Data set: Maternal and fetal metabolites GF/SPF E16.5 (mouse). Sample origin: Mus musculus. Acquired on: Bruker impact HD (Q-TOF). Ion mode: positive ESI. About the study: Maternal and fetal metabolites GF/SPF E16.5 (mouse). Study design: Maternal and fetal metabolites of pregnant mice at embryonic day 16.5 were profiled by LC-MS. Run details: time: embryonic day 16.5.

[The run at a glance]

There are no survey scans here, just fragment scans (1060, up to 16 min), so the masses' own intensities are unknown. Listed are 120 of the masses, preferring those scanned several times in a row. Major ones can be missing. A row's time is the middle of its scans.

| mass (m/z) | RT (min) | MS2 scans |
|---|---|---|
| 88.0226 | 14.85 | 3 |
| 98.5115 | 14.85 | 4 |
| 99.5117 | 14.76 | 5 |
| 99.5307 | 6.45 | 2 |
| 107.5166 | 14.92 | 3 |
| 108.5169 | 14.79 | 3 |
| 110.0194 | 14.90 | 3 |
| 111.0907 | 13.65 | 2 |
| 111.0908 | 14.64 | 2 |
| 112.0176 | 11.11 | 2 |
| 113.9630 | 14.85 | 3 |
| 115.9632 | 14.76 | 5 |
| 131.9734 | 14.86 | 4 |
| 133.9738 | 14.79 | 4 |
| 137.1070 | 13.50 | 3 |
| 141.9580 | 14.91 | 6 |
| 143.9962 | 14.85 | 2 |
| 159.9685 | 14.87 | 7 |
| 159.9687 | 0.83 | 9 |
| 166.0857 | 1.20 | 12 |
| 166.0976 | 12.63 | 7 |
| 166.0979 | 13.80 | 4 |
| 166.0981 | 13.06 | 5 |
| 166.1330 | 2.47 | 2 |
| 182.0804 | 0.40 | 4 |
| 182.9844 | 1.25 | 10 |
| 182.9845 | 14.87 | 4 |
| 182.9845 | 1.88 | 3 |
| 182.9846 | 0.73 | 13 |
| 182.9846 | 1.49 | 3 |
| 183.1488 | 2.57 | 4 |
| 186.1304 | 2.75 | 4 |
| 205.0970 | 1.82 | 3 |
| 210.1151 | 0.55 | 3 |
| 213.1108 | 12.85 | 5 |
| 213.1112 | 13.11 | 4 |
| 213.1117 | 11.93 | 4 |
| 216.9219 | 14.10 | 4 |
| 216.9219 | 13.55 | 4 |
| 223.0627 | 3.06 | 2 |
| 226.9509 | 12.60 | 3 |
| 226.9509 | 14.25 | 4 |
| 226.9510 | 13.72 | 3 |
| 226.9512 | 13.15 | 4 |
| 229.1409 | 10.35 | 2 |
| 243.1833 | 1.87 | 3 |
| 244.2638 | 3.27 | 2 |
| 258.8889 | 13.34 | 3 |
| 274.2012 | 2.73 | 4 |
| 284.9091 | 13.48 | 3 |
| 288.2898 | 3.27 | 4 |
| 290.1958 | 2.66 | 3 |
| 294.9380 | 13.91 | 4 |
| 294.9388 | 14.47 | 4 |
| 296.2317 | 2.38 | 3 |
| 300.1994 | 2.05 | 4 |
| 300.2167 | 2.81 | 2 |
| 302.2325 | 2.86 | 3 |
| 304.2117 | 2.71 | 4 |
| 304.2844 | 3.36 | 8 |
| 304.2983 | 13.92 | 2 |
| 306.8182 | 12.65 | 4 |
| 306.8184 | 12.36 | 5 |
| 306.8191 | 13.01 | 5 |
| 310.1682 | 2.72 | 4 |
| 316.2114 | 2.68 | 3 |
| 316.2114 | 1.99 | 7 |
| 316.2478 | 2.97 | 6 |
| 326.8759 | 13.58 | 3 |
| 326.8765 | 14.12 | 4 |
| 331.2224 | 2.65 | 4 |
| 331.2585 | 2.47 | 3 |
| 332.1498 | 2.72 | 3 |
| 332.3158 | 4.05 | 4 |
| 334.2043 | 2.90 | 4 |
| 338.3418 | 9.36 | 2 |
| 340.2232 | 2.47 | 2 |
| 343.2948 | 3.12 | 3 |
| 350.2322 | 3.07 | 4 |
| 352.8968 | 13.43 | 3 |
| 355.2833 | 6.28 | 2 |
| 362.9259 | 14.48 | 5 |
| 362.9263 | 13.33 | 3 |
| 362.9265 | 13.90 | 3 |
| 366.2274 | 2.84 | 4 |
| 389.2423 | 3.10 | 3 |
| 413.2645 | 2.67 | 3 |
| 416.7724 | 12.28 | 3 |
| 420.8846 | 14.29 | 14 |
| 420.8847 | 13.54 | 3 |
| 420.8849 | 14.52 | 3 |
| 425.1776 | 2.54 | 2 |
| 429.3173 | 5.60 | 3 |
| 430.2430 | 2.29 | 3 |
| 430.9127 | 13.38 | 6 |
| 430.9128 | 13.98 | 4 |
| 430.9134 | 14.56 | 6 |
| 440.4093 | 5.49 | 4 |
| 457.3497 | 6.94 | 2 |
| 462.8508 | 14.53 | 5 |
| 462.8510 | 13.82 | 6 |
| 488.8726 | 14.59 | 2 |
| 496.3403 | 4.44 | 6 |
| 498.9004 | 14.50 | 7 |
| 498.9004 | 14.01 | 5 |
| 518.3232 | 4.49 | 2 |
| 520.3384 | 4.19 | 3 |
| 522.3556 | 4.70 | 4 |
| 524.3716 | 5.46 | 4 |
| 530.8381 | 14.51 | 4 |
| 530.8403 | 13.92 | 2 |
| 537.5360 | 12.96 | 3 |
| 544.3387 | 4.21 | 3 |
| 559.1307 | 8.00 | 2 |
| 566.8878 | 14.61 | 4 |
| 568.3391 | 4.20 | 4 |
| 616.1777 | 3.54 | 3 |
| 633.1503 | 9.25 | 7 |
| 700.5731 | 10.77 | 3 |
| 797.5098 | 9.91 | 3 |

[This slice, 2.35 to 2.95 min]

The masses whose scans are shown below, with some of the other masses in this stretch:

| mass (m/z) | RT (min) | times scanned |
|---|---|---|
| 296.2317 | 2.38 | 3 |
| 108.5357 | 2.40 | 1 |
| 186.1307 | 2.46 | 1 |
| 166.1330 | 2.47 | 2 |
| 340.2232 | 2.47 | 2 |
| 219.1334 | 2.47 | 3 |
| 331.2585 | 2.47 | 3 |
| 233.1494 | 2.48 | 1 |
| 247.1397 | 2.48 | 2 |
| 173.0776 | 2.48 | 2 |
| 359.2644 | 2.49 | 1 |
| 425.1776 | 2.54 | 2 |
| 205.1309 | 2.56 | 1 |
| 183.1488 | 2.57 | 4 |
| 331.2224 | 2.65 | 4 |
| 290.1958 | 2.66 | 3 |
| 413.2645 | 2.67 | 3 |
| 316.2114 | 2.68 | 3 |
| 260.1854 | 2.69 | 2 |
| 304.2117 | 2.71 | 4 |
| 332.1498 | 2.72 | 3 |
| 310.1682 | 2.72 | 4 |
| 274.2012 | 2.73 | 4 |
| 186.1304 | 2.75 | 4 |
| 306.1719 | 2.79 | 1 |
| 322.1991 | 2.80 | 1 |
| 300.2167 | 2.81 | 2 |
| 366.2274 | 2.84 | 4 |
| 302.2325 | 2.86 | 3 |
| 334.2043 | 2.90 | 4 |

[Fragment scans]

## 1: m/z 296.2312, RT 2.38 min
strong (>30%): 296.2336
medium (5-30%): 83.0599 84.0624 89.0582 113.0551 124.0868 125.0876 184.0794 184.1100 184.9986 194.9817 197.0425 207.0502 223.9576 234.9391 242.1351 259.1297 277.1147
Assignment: No annotation.

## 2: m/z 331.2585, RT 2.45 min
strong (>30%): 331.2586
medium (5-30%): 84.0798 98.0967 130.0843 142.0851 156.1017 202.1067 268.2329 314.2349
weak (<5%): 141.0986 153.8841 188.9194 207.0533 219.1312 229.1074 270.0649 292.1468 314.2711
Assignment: Ranked ion formulas (unconfirmed): C17H35N2O4+, score 0.87. Top candidate: [M+H]+ of C17H34N2O4.

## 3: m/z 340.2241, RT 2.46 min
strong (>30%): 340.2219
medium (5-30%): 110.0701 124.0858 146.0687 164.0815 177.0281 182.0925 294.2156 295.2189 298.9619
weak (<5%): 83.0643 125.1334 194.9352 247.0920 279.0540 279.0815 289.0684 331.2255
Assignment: Ranked ion formulas (unconfirmed): C17H30N3O4+, score 0.18.

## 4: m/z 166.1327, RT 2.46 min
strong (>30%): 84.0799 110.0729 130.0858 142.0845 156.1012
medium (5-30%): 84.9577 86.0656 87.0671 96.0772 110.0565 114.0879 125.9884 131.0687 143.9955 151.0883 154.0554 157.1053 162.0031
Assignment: Best ion formula, uncertain: C9H16N3+. Much of the strong signal is not assigned to this ion.

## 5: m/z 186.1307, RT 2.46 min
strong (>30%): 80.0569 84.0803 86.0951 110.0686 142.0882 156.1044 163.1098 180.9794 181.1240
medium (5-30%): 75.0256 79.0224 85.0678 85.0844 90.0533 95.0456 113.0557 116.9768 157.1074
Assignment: Unassigned.

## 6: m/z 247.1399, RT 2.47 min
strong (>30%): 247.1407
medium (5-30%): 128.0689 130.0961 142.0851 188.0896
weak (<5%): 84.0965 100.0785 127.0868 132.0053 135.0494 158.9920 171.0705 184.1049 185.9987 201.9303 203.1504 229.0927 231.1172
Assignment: Neutral losses: CO2 to 203.1504.

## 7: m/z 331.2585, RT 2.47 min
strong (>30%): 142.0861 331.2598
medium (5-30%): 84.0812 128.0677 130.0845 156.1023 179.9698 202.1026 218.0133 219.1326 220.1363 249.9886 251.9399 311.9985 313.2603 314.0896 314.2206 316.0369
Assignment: No annotation.

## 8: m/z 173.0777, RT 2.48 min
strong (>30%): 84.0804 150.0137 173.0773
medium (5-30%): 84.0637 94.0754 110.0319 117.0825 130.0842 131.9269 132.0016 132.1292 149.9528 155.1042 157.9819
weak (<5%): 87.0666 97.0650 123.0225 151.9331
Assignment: Unassigned.

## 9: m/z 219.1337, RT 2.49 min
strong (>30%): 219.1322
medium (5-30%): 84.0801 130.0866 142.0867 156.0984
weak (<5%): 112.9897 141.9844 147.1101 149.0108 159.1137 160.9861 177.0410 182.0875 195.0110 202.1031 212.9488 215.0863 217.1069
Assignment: Fragment formulas: 142.0867 C7H12NO2+, 130.0866 C6H12NO2+, 84.0801 C5H10N+. Likely formula C9H18N2O4 ([M+H]+, ion C9H19N2O4+).

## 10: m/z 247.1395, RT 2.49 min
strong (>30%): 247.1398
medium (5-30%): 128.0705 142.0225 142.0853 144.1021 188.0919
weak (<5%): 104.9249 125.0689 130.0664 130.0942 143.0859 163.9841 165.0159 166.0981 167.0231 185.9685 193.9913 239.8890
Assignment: Ranked ion formulas (unconfirmed): C9H19N4O4+, score 0.10.

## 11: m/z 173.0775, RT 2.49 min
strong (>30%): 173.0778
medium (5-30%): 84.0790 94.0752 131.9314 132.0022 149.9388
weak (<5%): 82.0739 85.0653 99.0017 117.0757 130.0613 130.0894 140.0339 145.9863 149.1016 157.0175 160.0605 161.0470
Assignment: Unassigned.

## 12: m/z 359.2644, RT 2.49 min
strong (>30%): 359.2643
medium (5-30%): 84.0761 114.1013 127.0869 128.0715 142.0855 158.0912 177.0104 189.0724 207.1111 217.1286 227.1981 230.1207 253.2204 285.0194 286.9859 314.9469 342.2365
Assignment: Neutral losses: NH3 to 342.2365.

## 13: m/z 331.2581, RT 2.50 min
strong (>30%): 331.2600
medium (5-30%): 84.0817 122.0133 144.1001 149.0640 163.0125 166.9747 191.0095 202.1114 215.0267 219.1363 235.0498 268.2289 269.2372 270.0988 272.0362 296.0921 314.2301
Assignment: Neutral losses: NH3 to 314.2301.

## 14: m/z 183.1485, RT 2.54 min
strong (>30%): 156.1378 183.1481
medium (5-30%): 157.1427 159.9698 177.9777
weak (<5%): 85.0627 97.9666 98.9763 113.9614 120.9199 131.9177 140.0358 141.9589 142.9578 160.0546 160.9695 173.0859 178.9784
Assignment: Likely formula C10H18N2O ([M+H]+, ion C10H19N2O+). This scan alone may not settle the call.

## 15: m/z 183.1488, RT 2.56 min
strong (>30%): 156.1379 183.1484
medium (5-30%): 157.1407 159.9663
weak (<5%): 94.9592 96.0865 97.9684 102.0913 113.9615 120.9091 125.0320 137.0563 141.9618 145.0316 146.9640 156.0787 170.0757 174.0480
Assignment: Likely formula C10H18N2O ([M+H]+, ion C10H19N2O+). This scan alone may not settle the call.

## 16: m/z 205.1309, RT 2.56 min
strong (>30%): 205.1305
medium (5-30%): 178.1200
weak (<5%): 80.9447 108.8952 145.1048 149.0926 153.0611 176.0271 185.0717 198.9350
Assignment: Comes out with scan 14, and the two masses fit one molecule, C10H18N2O, as [M+H]+ there and [M+Na]+ here. The ion is then C10H18N2NaO+.

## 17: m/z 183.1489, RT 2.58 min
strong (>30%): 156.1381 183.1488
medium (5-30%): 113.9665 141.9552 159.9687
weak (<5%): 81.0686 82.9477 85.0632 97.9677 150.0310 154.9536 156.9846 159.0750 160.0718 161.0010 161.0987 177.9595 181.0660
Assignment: Likely formula C10H18N2O ([M+H]+, ion C10H19N2O+).

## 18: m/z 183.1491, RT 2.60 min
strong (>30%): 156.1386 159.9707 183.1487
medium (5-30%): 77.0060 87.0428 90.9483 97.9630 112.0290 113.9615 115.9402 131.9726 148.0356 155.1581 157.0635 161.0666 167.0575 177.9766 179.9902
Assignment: Best ion formula, uncertain: C10H19N2O+.

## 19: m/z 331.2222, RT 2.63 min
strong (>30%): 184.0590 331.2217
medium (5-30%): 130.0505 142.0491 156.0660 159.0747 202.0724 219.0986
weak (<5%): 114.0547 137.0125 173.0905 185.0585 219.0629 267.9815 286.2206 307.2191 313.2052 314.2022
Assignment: Best ion formula, uncertain: C16H31N2O5+. This ion alone may not settle the call.

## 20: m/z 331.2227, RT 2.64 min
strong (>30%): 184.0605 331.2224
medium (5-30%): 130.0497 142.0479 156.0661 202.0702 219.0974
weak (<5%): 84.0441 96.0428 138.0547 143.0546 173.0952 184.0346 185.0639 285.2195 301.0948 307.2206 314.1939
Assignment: Peaks explained: 202.0702 C8H12NO5+, 156.0661 C7H10NO3+, 130.0497 C5H8NO3+. Likely formula C16H30N2O5 ([M+H]+, ion C16H31N2O5+).

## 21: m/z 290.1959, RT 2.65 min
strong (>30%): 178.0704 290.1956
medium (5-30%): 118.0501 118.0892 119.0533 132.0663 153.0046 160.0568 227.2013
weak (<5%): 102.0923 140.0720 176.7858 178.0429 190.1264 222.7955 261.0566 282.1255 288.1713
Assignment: Likely formula C14H27NO5 ([M+H]+, ion C14H28NO5+).

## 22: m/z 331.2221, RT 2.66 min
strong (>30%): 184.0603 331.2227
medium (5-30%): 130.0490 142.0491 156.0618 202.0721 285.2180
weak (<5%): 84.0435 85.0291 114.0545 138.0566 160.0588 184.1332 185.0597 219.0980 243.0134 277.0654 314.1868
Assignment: Best ion formula, uncertain: C16H31N2O5+. This ion alone may not settle the call.

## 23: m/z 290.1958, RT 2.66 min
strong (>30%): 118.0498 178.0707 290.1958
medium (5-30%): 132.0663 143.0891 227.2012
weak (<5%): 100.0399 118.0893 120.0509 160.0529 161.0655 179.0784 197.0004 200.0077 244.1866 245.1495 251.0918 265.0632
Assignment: Likely formula C14H27NO5 ([M+H]+, ion C14H28NO5+). This scan alone may not settle the call.

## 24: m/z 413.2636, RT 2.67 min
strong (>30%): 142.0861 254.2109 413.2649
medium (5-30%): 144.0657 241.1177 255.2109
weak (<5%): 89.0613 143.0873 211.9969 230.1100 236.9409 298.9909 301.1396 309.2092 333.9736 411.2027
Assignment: Ranked ion formulas (unconfirmed): C21H37N2O6+, score 0.32.

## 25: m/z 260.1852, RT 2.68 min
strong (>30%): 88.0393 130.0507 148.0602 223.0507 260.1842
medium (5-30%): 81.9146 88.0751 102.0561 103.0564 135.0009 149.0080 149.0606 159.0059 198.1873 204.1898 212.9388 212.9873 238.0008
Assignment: Best ion formula, uncertain: C13H26NO4+. This scan alone may not settle the call.

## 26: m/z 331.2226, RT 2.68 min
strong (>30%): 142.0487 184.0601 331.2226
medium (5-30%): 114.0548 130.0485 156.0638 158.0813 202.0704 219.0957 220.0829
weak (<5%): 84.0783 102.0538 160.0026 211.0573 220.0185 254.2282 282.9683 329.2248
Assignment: Likely formula C16H30N2O5 ([M+H]+, ion C16H31N2O5+). Likely class: Carboxylic acids and derivatives. This scan alone may not settle the call.

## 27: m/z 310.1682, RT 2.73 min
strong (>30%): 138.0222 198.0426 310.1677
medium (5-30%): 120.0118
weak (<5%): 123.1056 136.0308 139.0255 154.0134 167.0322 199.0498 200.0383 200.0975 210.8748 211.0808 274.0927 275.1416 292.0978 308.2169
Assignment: Ranked ion formulas (unconfirmed): C13H28NO5S+, score 0.60. Top candidate: [M+H]+ of C13H27NO5S. If C13H28NO5S+: assigned ions: 198.0426 C5H12NO5S+, 138.0222 C3H8NO3S+, 120.0118 C3H6NO2S+.

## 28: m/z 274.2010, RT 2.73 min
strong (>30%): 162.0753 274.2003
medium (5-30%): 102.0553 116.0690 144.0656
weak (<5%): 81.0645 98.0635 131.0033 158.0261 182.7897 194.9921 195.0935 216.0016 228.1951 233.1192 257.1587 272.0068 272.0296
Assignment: Likely formula C14H27NO4 ([M+H]+, ion C14H28NO4+). Likely class: Carboxylic acids and derivatives. This scan alone may not settle the call.

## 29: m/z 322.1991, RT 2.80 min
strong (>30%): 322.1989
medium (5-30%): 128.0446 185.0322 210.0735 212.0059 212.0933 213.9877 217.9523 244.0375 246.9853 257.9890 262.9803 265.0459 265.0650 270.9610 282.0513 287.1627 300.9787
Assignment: Composition C16H29NNaO4+; not identified further. This ion alone may not settle the call.

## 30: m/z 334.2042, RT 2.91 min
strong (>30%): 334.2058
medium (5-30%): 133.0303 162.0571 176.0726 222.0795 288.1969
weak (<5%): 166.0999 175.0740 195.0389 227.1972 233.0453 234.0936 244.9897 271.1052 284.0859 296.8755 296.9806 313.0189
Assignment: Likely formula C16H31NO4S ([M+H]+, ion C16H32NO4S+). Likely class: Carboxylic acids and derivatives. This scan alone may not settle the call.

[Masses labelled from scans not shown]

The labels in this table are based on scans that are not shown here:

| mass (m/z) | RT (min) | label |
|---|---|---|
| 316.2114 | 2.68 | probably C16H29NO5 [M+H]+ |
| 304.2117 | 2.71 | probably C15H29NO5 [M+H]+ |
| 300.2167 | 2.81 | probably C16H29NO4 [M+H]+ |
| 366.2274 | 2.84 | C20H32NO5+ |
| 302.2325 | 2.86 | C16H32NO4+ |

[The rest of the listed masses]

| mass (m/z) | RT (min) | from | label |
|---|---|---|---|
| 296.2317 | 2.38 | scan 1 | unknown |
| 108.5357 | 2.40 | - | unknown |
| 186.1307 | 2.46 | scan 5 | unknown |
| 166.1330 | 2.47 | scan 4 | tentatively C9H16N3+ (the spectrum may be mixed) |
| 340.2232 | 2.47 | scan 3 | unknown |
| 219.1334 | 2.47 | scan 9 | probably C9H18N2O4 [M+H]+ |
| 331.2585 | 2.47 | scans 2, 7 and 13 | unknown |
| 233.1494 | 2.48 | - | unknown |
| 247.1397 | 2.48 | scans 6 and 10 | unknown |
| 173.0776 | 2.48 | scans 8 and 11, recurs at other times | unknown (perhaps background, or a peak's tail) |
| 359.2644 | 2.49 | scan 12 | unknown |
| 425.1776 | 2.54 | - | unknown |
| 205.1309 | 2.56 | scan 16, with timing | probably [M+Na]+ of the molecule that gives 183.1488 (C10H18N2O) |
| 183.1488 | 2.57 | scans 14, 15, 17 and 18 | probably C10H18N2O [M+H]+ |
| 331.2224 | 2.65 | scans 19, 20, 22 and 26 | probably C16H30N2O5 [M+H]+ |
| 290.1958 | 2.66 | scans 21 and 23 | probably C14H27NO5 [M+H]+ |
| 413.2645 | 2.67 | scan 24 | unknown |
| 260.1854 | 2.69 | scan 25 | tentatively C13H26NO4+ |
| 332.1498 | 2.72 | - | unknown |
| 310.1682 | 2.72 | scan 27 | unknown |
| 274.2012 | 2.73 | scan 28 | probably C14H27NO4 [M+H]+ |
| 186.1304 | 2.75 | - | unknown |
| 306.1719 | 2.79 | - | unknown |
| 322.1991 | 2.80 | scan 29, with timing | probably [M+Na]+ of the molecule that gives 300.2167 (C16H29NO4) |
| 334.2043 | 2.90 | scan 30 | probably C16H31NO4S [M+H]+ |

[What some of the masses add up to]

- At 2.57 min, 2 masses probably come from one molecule, C10H18N2O: 183.1488 [M+H]+ and 205.1309 [M+Na]+.
- At 2.81 min, 2 masses probably come from one molecule, C16H29NO4: 300.2167 [M+H]+ and 322.1991 [M+Na]+.